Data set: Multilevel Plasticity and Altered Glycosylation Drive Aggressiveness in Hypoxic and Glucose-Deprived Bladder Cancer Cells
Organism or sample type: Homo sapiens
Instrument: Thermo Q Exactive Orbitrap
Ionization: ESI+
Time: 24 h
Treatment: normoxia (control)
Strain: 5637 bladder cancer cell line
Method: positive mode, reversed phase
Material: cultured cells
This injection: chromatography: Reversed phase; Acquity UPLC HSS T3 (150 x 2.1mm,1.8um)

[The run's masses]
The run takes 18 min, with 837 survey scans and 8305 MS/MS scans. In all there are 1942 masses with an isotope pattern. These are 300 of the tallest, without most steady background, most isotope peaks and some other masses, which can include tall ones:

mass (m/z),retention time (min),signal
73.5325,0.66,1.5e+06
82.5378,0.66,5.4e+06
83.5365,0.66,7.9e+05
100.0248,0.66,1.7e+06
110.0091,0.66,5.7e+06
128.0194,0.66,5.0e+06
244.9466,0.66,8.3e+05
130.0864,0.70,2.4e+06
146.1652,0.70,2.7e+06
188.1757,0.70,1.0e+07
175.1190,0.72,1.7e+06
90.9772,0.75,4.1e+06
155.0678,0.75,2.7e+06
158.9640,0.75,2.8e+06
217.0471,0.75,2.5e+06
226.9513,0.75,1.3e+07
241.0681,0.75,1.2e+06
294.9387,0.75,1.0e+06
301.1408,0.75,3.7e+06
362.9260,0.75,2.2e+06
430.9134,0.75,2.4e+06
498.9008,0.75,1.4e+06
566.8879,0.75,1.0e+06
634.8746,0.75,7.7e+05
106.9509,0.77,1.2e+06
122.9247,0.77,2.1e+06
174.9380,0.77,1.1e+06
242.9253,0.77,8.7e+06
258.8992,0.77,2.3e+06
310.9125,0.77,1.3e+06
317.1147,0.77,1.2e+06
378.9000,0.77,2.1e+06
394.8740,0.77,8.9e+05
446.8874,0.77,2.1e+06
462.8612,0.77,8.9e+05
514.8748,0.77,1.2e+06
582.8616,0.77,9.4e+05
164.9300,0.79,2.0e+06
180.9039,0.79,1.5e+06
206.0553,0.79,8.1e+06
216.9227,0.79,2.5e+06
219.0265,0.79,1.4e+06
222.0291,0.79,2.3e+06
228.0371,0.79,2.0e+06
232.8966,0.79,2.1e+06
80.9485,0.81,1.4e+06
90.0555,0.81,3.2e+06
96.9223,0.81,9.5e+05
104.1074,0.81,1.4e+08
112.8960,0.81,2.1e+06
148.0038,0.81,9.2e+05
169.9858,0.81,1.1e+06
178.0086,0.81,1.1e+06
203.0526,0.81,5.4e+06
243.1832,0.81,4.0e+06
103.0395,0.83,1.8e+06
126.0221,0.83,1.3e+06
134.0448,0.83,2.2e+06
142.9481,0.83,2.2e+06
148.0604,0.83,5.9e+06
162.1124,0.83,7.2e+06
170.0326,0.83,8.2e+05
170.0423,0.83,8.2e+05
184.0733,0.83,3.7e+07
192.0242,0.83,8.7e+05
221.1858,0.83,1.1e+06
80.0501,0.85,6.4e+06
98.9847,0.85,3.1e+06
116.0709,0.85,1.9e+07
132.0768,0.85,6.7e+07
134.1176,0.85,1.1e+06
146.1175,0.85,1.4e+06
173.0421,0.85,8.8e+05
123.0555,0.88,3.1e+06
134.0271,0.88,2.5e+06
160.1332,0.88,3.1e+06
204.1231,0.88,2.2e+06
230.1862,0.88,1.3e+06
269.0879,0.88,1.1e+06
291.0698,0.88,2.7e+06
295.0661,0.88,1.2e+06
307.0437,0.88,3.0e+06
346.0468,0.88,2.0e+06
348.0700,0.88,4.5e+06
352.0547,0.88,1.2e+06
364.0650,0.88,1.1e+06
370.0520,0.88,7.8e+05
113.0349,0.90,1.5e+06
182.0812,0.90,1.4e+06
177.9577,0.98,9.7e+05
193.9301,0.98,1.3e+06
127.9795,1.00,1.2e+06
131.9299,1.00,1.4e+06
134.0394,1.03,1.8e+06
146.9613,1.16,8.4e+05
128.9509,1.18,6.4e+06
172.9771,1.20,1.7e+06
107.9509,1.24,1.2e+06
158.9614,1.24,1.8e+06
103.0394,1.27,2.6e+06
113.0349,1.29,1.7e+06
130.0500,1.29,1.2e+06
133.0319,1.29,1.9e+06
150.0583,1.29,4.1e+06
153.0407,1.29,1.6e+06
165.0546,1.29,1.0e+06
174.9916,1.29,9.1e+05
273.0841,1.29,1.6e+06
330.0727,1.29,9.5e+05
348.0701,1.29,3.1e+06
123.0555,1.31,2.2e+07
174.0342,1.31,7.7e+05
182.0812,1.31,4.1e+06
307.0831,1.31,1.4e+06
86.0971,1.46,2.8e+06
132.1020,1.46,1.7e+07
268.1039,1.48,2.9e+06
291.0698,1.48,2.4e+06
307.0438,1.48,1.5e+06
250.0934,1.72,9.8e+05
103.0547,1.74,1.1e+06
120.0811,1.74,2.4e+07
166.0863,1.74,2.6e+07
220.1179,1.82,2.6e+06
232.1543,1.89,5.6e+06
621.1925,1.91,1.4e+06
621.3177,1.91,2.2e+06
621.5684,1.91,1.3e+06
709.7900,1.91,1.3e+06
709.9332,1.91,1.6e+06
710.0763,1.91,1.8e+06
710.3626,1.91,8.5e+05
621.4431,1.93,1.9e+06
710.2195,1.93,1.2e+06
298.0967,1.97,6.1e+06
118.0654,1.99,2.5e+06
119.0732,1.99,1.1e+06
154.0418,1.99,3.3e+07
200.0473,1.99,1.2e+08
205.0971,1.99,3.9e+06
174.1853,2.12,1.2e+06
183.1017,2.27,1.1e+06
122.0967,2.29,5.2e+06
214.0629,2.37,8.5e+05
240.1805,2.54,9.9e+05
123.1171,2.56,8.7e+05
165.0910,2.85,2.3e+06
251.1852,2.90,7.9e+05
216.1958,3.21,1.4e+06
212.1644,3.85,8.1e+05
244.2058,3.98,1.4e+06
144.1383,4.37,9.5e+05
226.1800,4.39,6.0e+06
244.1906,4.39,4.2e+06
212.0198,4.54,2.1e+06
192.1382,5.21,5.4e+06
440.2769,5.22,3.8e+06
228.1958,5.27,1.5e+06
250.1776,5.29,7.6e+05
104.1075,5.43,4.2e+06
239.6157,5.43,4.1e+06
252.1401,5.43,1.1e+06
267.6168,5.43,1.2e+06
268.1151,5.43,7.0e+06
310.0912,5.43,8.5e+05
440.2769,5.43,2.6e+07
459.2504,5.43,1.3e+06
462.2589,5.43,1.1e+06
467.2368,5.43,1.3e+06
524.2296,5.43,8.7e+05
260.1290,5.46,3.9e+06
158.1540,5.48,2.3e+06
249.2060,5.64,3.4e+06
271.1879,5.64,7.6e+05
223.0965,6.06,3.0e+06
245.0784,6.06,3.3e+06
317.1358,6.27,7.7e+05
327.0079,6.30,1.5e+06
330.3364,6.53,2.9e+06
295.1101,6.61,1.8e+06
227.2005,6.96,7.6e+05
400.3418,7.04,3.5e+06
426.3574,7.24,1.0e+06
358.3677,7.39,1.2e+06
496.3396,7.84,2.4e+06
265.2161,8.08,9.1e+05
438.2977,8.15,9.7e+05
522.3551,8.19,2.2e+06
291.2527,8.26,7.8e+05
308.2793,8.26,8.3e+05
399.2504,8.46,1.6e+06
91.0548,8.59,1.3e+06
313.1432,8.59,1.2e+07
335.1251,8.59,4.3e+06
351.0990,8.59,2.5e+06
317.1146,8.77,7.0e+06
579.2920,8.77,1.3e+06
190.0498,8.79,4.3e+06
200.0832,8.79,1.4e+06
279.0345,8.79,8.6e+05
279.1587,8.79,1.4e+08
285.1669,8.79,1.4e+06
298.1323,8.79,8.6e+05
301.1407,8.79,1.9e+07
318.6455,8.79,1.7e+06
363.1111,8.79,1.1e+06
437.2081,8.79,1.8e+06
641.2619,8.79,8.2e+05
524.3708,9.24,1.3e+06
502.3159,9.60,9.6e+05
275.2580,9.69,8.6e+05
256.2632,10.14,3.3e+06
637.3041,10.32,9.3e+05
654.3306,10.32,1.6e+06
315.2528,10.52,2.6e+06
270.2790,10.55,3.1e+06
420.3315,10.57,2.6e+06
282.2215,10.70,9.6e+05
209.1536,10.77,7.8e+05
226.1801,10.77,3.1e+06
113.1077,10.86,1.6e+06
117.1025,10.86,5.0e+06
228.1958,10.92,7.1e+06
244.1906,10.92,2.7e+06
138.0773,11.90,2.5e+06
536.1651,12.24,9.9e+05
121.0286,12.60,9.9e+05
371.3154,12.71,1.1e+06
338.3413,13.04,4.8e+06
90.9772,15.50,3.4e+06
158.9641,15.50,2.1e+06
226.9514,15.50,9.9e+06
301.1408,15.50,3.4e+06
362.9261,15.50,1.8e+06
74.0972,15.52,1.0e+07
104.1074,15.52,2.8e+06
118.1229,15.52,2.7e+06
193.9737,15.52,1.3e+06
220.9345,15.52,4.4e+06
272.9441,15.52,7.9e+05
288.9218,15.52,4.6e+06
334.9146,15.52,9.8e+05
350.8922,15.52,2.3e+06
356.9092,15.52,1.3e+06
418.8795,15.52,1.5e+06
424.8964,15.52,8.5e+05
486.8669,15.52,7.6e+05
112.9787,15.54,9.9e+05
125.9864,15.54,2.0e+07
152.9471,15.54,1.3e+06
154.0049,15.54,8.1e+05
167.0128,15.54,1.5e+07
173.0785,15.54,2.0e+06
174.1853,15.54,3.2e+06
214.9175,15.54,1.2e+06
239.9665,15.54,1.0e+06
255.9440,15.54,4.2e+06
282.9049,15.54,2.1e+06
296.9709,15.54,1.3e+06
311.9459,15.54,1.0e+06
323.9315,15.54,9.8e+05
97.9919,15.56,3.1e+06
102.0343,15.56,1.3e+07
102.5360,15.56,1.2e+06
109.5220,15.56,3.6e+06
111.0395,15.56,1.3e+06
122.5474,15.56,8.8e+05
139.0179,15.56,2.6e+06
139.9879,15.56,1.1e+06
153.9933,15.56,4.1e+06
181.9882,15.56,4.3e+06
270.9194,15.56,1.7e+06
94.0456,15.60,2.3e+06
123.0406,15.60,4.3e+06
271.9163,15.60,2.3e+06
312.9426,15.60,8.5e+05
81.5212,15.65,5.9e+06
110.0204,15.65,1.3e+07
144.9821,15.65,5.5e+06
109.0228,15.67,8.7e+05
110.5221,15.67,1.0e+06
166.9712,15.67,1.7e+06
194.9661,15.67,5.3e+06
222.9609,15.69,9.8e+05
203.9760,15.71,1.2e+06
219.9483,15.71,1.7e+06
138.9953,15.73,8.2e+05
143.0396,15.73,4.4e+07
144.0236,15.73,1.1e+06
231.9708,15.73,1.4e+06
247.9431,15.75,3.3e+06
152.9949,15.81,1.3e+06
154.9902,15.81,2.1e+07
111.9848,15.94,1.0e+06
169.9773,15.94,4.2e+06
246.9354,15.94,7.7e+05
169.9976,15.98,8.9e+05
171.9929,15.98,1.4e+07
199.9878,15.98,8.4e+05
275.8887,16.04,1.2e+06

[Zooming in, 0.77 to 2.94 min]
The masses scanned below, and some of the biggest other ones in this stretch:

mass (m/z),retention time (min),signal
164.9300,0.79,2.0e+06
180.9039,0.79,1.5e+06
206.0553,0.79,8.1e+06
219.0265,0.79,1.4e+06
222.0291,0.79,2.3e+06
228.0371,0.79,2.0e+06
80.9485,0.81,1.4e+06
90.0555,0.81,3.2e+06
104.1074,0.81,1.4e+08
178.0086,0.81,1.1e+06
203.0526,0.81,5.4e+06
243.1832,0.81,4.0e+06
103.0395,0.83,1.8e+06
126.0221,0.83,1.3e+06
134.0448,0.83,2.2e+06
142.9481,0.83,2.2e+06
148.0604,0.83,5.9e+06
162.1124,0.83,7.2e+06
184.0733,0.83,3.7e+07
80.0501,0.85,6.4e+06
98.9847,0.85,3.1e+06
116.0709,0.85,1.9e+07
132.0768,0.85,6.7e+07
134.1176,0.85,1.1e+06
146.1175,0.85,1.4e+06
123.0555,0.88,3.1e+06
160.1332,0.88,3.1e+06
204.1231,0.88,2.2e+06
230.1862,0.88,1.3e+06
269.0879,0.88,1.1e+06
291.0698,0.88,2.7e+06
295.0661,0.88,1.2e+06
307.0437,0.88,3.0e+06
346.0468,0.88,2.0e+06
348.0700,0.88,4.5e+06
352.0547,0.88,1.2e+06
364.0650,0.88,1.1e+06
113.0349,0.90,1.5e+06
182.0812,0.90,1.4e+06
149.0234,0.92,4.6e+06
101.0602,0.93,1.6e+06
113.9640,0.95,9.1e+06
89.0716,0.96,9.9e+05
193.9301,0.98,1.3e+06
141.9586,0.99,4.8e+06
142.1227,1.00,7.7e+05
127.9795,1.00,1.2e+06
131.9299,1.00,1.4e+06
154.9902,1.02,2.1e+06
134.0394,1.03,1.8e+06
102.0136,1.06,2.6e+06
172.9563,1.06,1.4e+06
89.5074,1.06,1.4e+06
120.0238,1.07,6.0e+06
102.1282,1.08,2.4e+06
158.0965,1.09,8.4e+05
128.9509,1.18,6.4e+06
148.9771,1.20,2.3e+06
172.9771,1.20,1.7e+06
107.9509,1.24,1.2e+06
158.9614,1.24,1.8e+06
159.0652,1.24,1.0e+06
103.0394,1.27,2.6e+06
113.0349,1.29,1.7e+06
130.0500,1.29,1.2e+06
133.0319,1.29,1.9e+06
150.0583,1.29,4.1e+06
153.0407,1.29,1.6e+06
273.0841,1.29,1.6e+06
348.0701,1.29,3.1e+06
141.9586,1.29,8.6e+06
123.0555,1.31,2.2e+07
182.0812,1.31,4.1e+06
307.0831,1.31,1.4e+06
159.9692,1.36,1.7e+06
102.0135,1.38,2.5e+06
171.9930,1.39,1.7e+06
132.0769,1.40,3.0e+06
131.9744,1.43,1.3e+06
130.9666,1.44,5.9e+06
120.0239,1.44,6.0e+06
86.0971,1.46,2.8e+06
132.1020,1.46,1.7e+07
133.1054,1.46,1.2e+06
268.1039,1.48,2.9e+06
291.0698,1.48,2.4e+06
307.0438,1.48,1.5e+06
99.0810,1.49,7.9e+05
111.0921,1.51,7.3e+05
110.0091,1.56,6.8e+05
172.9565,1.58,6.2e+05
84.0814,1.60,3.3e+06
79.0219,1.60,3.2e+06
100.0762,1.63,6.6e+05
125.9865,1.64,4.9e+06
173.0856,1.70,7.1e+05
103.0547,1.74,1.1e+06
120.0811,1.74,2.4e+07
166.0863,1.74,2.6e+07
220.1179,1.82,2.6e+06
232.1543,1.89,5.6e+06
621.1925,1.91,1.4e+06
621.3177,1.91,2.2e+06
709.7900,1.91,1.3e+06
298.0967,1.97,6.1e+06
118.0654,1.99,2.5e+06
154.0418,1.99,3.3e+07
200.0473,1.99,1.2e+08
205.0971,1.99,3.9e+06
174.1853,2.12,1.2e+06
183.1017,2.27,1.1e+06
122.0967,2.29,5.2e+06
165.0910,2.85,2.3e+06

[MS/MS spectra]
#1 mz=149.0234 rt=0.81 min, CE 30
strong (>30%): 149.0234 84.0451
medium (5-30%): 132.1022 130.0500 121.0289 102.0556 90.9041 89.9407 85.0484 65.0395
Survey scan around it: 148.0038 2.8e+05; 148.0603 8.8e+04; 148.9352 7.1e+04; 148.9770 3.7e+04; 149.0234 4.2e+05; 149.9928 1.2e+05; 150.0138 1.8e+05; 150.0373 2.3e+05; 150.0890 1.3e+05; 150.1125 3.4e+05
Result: Best ion formula, uncertain: C8H5O3+. Much of the strong signal is not assigned to this ion.

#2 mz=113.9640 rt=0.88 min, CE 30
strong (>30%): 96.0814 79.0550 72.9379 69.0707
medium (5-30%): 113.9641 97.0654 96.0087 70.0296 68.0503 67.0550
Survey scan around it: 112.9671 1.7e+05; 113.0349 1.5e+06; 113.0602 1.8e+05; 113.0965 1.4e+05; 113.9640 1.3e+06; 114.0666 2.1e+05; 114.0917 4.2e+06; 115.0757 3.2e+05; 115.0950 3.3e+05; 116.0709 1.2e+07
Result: Reads as iron adduct ion (FeC2H4NO+). The spectrum may be mixed.

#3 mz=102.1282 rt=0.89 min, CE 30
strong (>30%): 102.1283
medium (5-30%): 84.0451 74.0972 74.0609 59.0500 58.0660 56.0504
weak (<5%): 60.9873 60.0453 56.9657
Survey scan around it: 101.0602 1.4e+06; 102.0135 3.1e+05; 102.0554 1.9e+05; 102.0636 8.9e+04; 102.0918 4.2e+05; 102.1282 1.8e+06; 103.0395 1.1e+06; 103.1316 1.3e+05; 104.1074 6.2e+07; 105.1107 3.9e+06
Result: [M+H]+ of C6H15N, probably Triethylamine, CCN(CC)CC.

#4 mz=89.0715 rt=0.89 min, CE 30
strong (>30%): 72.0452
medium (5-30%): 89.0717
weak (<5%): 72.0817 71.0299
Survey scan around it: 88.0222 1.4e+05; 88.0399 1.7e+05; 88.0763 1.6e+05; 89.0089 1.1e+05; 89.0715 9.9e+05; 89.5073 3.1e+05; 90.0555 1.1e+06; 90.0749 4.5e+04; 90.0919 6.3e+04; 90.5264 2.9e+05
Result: Likely formula C3H8N2O ([M+H]+, ion C3H9N2O+).
Annotated peaks: 72.0452 C3H6NO+ loss of NH3 | 89.0717 C3H9N2O+ precursor
Structure candidates for C3H8N2O [M+H]+, most likely first: 1,1-Dimethylurea, CN(C)C(N)=O 7% | alaninamide, CC(N)C(N)=O 4% | beta-alaninamide, NCCC(N)=O 3% | other 86%

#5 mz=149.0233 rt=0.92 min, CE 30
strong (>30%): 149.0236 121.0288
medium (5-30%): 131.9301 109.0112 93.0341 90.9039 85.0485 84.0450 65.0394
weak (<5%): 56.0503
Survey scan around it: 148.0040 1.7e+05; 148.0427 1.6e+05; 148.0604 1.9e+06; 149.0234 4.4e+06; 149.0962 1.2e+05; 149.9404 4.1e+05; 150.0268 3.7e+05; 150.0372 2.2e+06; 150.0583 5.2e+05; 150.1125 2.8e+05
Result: The ion is C8H5O3+. May be an in-source fragment.

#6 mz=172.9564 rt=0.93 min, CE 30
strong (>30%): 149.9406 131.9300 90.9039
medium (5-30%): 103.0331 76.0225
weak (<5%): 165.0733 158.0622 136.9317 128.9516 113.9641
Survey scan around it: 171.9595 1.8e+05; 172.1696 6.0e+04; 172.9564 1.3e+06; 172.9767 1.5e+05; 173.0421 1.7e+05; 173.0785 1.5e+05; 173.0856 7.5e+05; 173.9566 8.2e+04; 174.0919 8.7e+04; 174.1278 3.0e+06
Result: Likely inorganic or metal-containing ion. The spectrum may be mixed.

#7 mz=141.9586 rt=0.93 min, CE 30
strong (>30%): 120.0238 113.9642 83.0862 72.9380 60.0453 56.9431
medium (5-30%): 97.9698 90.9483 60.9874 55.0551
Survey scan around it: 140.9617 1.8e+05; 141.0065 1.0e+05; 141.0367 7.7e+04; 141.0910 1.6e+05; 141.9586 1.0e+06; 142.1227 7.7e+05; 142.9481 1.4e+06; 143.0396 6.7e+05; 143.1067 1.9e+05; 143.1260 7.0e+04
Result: Likely inorganic or metal-containing ion.

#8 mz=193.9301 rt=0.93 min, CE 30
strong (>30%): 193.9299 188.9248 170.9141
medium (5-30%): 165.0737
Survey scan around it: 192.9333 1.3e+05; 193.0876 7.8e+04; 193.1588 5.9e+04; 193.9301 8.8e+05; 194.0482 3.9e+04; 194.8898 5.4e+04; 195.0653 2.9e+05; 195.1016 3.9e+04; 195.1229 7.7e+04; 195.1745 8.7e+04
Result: Likely inorganic or metal-containing ion. This scan alone may not settle the call.

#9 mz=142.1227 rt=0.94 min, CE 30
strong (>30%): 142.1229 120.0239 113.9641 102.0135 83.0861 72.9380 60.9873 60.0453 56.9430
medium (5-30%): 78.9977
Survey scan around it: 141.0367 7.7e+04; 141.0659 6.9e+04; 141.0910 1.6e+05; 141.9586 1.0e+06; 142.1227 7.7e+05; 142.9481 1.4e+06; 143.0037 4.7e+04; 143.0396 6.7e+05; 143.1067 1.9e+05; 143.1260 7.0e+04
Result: The ion is C8H16NO+. This scan alone may not settle the call. Much of the strong signal is not assigned to this ion. The spectrum may be mixed.

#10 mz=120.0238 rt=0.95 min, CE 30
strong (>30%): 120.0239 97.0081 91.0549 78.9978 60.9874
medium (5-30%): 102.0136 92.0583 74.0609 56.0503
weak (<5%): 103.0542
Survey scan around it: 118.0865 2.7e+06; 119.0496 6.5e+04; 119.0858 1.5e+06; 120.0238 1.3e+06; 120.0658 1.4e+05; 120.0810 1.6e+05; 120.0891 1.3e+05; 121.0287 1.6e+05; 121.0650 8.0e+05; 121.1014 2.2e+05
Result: Neutral losses: H2O to 102.0136. Fragments with one fitting formula: 56.0503 C3H6N+.

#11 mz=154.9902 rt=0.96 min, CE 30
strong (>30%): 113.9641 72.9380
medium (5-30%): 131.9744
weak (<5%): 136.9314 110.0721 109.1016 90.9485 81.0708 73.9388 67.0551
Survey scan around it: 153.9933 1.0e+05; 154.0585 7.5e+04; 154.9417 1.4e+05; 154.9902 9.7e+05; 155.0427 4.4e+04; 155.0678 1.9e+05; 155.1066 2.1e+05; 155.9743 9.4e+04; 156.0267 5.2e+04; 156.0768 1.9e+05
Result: Likely inorganic or metal-containing ion.

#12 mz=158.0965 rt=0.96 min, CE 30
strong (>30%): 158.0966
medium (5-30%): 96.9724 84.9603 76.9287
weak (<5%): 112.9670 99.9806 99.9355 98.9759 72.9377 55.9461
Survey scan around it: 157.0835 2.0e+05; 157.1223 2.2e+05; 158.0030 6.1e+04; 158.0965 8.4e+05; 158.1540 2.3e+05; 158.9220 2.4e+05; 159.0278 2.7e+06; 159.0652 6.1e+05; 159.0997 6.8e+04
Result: The ion is C11H12N+. May be an in-source fragment.

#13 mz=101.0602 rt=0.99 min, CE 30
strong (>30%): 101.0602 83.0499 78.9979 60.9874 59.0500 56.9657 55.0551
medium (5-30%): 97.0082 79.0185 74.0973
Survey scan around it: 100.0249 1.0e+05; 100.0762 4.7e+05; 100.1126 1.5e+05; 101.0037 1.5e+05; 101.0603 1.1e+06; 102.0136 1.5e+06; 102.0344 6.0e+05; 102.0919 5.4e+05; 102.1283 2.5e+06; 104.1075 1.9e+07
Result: Likely formula C5H8O2 ([M+H]+, ion C5H9O2+).

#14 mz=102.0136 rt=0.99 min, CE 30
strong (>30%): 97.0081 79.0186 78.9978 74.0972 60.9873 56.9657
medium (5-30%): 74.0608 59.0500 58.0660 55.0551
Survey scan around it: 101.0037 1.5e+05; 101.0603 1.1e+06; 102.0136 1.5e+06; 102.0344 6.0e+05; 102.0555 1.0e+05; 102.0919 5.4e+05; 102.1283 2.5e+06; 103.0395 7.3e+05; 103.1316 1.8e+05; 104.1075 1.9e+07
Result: No confident match or formula. The spectrum may be mixed.

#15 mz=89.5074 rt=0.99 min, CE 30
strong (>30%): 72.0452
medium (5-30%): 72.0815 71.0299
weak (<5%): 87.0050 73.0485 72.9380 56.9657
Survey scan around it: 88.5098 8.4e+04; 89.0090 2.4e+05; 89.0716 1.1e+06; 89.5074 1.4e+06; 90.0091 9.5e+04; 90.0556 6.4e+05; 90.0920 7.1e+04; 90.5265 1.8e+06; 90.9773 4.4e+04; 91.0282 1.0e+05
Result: Unassigned. The spectrum may be mixed.

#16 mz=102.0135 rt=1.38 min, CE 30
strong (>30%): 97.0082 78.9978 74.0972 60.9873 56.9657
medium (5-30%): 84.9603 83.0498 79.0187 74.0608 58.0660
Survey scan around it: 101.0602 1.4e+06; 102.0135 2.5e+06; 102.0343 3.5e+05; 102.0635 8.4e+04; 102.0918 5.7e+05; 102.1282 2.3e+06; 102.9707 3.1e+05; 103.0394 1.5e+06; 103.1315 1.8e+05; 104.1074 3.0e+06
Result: No annotation. The spectrum may be mixed.

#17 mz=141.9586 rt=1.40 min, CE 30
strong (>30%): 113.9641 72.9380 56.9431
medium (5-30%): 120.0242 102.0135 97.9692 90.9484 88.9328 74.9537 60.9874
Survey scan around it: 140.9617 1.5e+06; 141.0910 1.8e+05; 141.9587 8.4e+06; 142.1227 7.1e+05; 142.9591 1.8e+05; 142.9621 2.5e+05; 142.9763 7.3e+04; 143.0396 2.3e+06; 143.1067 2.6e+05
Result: Likely inorganic or metal-containing ion.

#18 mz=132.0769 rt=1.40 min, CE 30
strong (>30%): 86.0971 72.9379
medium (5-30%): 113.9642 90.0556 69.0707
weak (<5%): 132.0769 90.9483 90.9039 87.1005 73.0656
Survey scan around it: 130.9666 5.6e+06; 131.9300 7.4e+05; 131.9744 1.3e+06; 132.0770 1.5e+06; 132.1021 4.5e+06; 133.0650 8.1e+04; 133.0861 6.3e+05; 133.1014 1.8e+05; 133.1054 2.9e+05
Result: The ion is C4H10N3O2+. Much of the strong signal is not assigned to this ion. The spectrum may be mixed.

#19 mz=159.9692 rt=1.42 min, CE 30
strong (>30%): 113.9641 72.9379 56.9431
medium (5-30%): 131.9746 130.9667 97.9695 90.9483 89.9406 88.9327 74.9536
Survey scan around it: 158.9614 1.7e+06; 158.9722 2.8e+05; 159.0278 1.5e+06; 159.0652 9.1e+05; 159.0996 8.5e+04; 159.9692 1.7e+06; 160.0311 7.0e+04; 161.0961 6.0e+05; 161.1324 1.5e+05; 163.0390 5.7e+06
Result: Likely inorganic or metal-containing ion.

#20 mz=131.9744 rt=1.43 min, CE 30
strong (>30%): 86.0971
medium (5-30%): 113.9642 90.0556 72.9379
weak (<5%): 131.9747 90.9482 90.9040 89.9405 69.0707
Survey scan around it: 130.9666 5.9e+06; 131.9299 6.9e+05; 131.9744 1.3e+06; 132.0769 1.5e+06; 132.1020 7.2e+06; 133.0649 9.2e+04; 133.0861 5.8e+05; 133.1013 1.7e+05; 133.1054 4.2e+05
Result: Reads as iron adduct ion (FeC2H6NO2+). The spectrum may be mixed.

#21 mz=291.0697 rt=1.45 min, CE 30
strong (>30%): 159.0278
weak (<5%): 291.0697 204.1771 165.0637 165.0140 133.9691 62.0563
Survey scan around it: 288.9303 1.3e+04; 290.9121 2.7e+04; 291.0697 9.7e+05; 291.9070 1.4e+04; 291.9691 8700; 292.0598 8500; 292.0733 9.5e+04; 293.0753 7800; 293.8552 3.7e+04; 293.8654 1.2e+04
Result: [M+Na]+ of C10H12N4O5, probably Inosine, O=c1nc[nH]c2c1ncn2C1OC(CO)C(O)C1O. Likely class: Purine nucleosides. This ion alone may not settle the call.
Annotated peaks: 159.0278 C5H4N4NaO+ loss of C5H8O4 | 291.0697 C10H12N4NaO5+ precursor

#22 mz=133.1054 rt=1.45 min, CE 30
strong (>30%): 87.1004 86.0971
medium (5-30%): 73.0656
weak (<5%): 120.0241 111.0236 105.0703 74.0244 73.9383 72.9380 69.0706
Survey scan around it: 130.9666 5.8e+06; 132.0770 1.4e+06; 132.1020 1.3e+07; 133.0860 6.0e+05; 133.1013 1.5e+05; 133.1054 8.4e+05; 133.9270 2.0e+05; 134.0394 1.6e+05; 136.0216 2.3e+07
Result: Likely formula C6H13NO2 ([M+H]+, ion C6H14NO2+). Likely class: Carboxylic acids and derivatives. What was isolated is the M+1 isotope of that ion. The spectrum may be mixed.

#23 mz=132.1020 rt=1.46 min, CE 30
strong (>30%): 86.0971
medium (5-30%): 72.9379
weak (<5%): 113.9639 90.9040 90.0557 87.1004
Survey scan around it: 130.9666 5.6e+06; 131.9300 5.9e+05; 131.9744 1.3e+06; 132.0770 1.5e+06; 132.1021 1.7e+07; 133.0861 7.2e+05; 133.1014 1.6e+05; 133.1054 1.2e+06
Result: [M+H]+ of C6H13NO2; a weak lead is Isoleucine, CCC(C)C(N)C(=O)O or something close to it.
Annotated peaks: 86.0971 C5H12N+ loss of CH2O2 | 90.0557 C3H8NO2+ loss of C3H6

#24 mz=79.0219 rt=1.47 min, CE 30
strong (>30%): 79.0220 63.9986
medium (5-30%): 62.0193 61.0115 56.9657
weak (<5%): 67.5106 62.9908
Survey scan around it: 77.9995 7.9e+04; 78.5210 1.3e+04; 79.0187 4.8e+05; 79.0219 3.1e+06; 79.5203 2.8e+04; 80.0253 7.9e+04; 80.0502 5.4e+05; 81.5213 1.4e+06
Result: Best ion formula, uncertain: C2H7OS+.
Annotated peaks: 61.0115 C2H5S+ loss of H2O | 79.0220 C2H7OS+ precursor
Structure candidates for C2H6OS [M+H]+, most likely first: Dimethyl sulfoxide, C[S+](C)[O-] 41% | 2-Mercaptoethanol, OCCS 4% | other 55%

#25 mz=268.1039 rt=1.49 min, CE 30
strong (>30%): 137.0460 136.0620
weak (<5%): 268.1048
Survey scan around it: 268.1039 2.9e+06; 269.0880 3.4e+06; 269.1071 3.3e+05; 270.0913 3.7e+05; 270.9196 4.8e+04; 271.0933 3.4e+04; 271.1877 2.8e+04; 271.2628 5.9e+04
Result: [M+H]+ of C10H13N5O4, probably Adenosine, Nc1ncnc2c1ncn2C1OC(CO)C(O)C1O. Likely class: Purine nucleosides.
Annotated peaks: 136.0620 C5H6N5+ protonated adenine | 137.0460 C5H5N4O+ loss of C5H9NO3 | 268.1048 C10H14N5O4+ precursor
Structure candidates for C10H13N5O4 [M+H]+, most likely first: Adenosine, Nc1ncnc2c1ncn2C1OC(CO)C(O)C1O 78% | other 22%

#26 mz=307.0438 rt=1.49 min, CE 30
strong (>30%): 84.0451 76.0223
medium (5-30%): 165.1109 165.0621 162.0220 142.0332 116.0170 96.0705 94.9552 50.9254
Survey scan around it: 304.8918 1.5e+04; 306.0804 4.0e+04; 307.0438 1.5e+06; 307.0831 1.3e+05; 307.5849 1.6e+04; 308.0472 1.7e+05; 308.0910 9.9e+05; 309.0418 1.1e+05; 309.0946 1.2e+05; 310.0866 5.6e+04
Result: Appears at about the same time as scan 21, and the two masses fit one molecule, C10H12N4O5, as [M+Na]+ there and [M+K]+ here. The ion is then C10H12KN4O5+.

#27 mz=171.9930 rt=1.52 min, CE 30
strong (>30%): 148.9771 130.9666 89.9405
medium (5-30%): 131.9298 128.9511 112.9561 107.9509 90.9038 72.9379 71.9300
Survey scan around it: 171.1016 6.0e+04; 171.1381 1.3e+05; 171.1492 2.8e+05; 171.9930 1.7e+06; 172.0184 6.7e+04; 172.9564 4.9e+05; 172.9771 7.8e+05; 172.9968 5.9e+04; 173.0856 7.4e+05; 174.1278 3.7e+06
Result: Likely inorganic or metal-containing ion.

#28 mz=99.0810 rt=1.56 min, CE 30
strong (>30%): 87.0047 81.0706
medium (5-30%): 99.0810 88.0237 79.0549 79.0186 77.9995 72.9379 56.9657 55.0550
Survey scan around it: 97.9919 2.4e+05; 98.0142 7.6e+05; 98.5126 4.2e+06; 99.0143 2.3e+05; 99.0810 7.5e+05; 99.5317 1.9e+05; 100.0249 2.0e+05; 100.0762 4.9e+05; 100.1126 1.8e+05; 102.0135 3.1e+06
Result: The ion is C6H11O+. Much of the strong signal is not assigned to this ion. The spectrum may be mixed.

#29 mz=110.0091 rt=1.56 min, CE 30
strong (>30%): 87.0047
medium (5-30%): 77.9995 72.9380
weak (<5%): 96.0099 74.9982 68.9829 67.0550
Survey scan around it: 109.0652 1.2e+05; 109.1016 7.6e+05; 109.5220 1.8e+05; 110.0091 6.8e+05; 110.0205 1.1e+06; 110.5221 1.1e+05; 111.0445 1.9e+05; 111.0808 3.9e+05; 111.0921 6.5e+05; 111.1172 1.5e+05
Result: Reads as magnesium adduct ion (MgC3H4NO2+). The spectrum may be mixed.

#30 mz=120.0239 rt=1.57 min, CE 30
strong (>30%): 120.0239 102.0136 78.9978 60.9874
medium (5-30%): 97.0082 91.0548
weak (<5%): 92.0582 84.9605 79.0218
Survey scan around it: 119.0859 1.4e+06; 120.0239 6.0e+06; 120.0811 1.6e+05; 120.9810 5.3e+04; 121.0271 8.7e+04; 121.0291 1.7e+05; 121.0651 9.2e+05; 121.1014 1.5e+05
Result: Neutral losses: H2O to 102.0136.

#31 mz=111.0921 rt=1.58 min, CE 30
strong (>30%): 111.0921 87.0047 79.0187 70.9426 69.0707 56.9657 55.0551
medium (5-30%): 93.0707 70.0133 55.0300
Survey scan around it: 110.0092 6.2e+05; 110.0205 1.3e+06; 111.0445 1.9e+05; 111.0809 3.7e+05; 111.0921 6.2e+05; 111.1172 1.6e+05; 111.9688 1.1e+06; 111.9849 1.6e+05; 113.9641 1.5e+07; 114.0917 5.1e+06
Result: Best ion formula, uncertain: C6H11N2+. The call may need more than this one scan. The spectrum may be mixed.

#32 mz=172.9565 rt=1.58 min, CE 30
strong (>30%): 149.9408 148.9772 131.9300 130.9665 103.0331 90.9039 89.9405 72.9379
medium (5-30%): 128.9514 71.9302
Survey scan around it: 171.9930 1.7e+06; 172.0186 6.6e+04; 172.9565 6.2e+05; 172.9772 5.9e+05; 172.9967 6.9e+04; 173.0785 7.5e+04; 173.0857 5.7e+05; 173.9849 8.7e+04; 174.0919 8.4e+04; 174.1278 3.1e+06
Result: Likely inorganic or metal-containing ion. The spectrum may be mixed.

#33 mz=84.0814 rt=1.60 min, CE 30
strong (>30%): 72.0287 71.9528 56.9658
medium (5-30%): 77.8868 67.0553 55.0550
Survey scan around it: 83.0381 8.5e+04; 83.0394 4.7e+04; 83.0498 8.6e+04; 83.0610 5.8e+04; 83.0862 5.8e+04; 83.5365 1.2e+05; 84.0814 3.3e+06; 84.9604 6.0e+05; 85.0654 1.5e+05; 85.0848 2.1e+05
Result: Neutral losses: NH3 to 67.0553. Fragments with one fitting formula: 55.0550 C4H7+.

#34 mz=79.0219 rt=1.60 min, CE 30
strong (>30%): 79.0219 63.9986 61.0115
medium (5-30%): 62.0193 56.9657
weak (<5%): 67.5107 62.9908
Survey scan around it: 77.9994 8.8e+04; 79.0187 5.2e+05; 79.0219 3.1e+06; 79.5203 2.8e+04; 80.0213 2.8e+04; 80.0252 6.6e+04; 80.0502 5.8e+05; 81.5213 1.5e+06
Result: Best ion formula, uncertain: C2H7OS+.
Annotated peaks: 61.0115 C2H5S+ loss of H2O | 79.0219 C2H7OS+ precursor
Structure candidates for C2H6OS [M+H]+, most likely first: Dimethyl sulfoxide, C[S+](C)[O-] 41% | 2-Mercaptoethanol, OCCS 4% | other 55%

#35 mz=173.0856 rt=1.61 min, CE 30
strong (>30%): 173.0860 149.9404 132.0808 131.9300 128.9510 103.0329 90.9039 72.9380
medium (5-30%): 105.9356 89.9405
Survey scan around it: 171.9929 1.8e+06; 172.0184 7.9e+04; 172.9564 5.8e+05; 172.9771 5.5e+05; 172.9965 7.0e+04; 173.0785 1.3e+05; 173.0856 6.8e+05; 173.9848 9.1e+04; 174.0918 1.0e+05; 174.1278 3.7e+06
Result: Best ion formula, uncertain: C6H13N4S+. Much of the strong signal is not assigned to this ion. The spectrum may be mixed.

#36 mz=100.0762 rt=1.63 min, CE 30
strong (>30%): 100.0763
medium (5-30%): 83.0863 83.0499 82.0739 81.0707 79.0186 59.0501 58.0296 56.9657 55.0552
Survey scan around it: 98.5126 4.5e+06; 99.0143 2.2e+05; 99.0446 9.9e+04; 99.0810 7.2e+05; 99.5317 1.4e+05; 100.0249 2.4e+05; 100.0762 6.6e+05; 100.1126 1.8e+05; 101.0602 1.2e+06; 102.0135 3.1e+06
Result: Best ion formula, uncertain: C5H10NO+. The spectrum may be mixed.

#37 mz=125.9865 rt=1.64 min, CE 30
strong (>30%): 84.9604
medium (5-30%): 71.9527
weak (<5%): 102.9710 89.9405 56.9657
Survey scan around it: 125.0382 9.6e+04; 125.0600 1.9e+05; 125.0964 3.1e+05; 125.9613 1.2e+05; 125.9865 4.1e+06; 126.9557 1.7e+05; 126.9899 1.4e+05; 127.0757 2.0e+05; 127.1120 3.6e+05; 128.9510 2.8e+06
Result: Likely inorganic or metal-containing ion.

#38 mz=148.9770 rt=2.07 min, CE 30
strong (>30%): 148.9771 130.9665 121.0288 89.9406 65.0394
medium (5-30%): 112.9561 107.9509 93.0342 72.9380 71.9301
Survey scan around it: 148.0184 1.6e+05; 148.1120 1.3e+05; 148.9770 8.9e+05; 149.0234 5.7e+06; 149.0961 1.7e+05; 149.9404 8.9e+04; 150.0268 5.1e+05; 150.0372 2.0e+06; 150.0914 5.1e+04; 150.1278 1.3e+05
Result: Reads as iron adduct ion (FeC2H7NO3+). The spectrum may be mixed.

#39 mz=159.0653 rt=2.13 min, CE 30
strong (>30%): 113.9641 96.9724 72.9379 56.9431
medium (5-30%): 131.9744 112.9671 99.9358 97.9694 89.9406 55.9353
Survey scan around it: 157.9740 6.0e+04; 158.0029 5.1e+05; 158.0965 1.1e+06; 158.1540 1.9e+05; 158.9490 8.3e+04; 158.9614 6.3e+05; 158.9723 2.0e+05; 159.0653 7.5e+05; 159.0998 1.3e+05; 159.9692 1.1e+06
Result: Likely inorganic or metal-containing ion. The spectrum may be mixed.

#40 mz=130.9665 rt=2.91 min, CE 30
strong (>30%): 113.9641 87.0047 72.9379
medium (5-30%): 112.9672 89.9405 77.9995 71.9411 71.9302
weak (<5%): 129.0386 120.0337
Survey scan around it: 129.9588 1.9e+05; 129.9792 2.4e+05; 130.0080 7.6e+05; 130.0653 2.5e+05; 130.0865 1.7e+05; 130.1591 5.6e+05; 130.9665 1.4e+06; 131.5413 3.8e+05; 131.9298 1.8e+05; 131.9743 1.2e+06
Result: Likely inorganic or metal-containing ion.

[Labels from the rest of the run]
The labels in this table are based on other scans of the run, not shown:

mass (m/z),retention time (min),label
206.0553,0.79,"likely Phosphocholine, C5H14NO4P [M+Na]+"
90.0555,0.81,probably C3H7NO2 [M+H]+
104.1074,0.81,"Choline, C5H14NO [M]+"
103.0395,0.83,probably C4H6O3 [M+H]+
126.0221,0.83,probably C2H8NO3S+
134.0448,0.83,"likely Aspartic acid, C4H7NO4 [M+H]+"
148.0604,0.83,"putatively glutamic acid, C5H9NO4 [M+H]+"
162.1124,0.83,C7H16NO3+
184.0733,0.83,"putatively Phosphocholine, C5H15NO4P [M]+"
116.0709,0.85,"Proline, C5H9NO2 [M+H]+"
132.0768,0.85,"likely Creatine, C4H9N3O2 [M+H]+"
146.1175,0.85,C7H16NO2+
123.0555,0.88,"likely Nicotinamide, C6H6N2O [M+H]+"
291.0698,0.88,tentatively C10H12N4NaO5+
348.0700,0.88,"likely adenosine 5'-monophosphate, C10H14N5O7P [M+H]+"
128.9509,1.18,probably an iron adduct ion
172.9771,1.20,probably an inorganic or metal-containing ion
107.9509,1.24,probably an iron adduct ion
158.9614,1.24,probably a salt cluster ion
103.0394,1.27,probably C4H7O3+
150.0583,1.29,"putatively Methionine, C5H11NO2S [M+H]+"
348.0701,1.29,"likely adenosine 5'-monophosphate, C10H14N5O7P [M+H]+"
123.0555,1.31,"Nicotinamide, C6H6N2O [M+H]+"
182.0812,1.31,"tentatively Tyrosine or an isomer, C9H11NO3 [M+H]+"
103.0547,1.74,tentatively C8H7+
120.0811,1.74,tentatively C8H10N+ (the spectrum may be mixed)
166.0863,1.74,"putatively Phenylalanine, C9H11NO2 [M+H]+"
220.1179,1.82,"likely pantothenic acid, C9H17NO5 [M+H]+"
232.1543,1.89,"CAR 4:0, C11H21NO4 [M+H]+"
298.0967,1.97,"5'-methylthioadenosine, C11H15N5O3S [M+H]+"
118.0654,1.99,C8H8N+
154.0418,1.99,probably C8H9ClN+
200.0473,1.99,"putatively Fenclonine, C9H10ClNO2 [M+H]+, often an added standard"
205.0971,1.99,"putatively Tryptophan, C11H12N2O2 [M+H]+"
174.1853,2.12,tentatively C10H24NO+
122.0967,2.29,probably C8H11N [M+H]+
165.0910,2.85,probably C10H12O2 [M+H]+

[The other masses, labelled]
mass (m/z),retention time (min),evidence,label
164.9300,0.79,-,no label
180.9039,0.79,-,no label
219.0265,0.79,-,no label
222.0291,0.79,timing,probably [M+K]+ of the molecule that gives 206.0553 (likely Phosphocholine)
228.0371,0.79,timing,probably [M+2Na-H]+ of the molecule that gives 206.0553 (likely Phosphocholine)
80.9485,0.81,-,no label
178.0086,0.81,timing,probably [M+2Na-H]+ of the molecule that gives 134.0448 (likely Aspartic acid)
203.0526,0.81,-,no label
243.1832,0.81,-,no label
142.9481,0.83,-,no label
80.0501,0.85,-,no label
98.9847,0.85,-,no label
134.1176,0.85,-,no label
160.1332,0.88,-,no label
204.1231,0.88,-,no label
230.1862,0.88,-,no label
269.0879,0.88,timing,probably [M+H]+ of the molecule that gives 291.0698 (tentatively C10H12N4O5)
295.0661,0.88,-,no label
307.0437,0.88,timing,probably [M+K]+ of the molecule that gives 291.0698 (tentatively C10H12N4O5)
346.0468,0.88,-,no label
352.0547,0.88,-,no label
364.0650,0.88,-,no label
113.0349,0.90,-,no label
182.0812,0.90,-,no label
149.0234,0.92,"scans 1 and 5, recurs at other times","tentatively C8H5O3+ (the spectrum may be mixed) (perhaps background, or a peak's tail)"
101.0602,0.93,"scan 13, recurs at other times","probably C5H8O2 [M+H]+ (perhaps background, or a peak's tail)"
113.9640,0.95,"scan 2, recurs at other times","probably an iron adduct ion (perhaps background, or a peak's tail)"
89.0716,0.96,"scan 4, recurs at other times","probably C3H8N2O [M+H]+ (perhaps background, or a peak's tail)"
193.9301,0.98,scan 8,probably an inorganic or metal-containing ion
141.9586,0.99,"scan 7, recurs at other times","probably an inorganic or metal-containing ion (perhaps background, or a peak's tail)"
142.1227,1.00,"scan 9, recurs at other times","probably C8H16NO+ (the spectrum may be mixed) (perhaps background, or a peak's tail)"
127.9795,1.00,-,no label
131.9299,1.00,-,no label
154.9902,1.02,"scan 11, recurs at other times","probably an inorganic or metal-containing ion (perhaps background, or a peak's tail)"
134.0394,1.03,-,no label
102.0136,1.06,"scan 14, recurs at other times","no label (perhaps background, or a peak's tail)"
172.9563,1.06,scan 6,probably an inorganic or metal-containing ion
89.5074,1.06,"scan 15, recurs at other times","no label (perhaps background, or a peak's tail)"
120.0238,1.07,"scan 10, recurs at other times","no label (perhaps background, or a peak's tail)"
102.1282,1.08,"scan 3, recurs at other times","likely Triethylamine, C6H15N [M+H]+, usually a lab contaminant (perhaps background, or a peak's tail)"
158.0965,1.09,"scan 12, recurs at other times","probably C11H12N+ (perhaps background, or a peak's tail)"
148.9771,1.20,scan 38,probably an iron adduct ion
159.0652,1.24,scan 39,probably an inorganic or metal-containing ion
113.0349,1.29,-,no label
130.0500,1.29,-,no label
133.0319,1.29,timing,probably [M+H-NH3]+ of the molecule that gives 150.0583 (putatively Methionine)
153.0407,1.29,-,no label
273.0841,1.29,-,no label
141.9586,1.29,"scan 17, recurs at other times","probably an inorganic or metal-containing ion (perhaps background, or a peak's tail)"
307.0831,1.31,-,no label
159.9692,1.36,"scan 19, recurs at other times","probably an inorganic or metal-containing ion (perhaps background, or a peak's tail)"
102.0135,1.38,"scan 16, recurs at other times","no label (perhaps background, or a peak's tail)"
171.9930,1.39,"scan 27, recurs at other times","probably an inorganic or metal-containing ion (perhaps background, or a peak's tail)"
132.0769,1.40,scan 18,probably C4H10N3O2+ (the spectrum may be mixed)
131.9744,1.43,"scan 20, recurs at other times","probably an iron adduct ion (perhaps background, or a peak's tail)"
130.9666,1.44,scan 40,probably an inorganic or metal-containing ion
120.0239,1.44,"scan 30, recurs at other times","no label (perhaps background, or a peak's tail)"
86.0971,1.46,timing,probably an in-source fragment of the molecule that gives 132.1020 (tentatively Isoleucine or an isomer)
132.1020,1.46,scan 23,"tentatively Isoleucine or an isomer, C6H13NO2 [M+H]+"
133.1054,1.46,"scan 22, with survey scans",probably an isotope peak of 132.1020
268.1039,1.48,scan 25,"likely Adenosine, C10H13N5O4 [M+H]+"
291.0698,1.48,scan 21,"likely Inosine, C10H12N4O5 [M+Na]+"
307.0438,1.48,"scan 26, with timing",probably [M+K]+ of the molecule that gives 291.0698 (likely Inosine)
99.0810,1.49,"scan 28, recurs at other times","probably C6H11O+ (the spectrum may be mixed) (perhaps background, or a peak's tail)"
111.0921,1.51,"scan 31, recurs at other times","tentatively C6H11N2+ (the spectrum may be mixed) (perhaps background, or a peak's tail)"
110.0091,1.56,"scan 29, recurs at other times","probably a magnesium adduct ion (perhaps background, or a peak's tail)"
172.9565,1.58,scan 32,probably an inorganic or metal-containing ion
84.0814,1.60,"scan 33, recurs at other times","no label (perhaps background, or a peak's tail)"
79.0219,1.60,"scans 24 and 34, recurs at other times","tentatively C2H7OS+ (perhaps background, or a peak's tail)"
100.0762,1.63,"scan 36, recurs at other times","tentatively C5H10NO+ (the spectrum may be mixed) (perhaps background, or a peak's tail)"
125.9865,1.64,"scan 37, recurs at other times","probably an inorganic or metal-containing ion (perhaps background, or a peak's tail)"
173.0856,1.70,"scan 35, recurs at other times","tentatively C6H13N4S+ (the spectrum may be mixed) (perhaps background, or a peak's tail)"
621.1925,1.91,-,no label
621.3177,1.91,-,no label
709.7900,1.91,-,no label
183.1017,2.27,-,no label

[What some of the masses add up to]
- At 0.79 min, 3 masses probably come from one molecule, likely Phosphocholine (C5H14NO4P): 206.0553 [M+Na]+, 222.0291 [M+K]+ and 228.0371 [M+2Na-H]+.
- At 0.83 min, 2 masses probably come from one molecule, likely Aspartic acid (C4H7NO4): 134.0448 [M+H]+ and 178.0086 [M+2Na-H]+.
- At 0.88 min, 3 masses probably come from one molecule, C10H12N4O5: 291.0698 [M+Na]+, 269.0879 [M+H]+ and 307.0437 [M+K]+.
- At 1.29 min, 2 masses probably come from one molecule, putatively Methionine (C5H11NO2S): 150.0583 [M+H]+ and 133.0319 [M+H-NH3]+.
- At 1.46 min, 2 masses probably come from one molecule, tentatively Isoleucine or an isomer (C6H13NO2): 132.1020 [M+H]+ and 86.0971 fragment.
- At 1.48 min, 2 masses probably come from one molecule, likely Inosine (C10H12N4O5): 291.0698 [M+Na]+ and 307.0438 [M+K]+.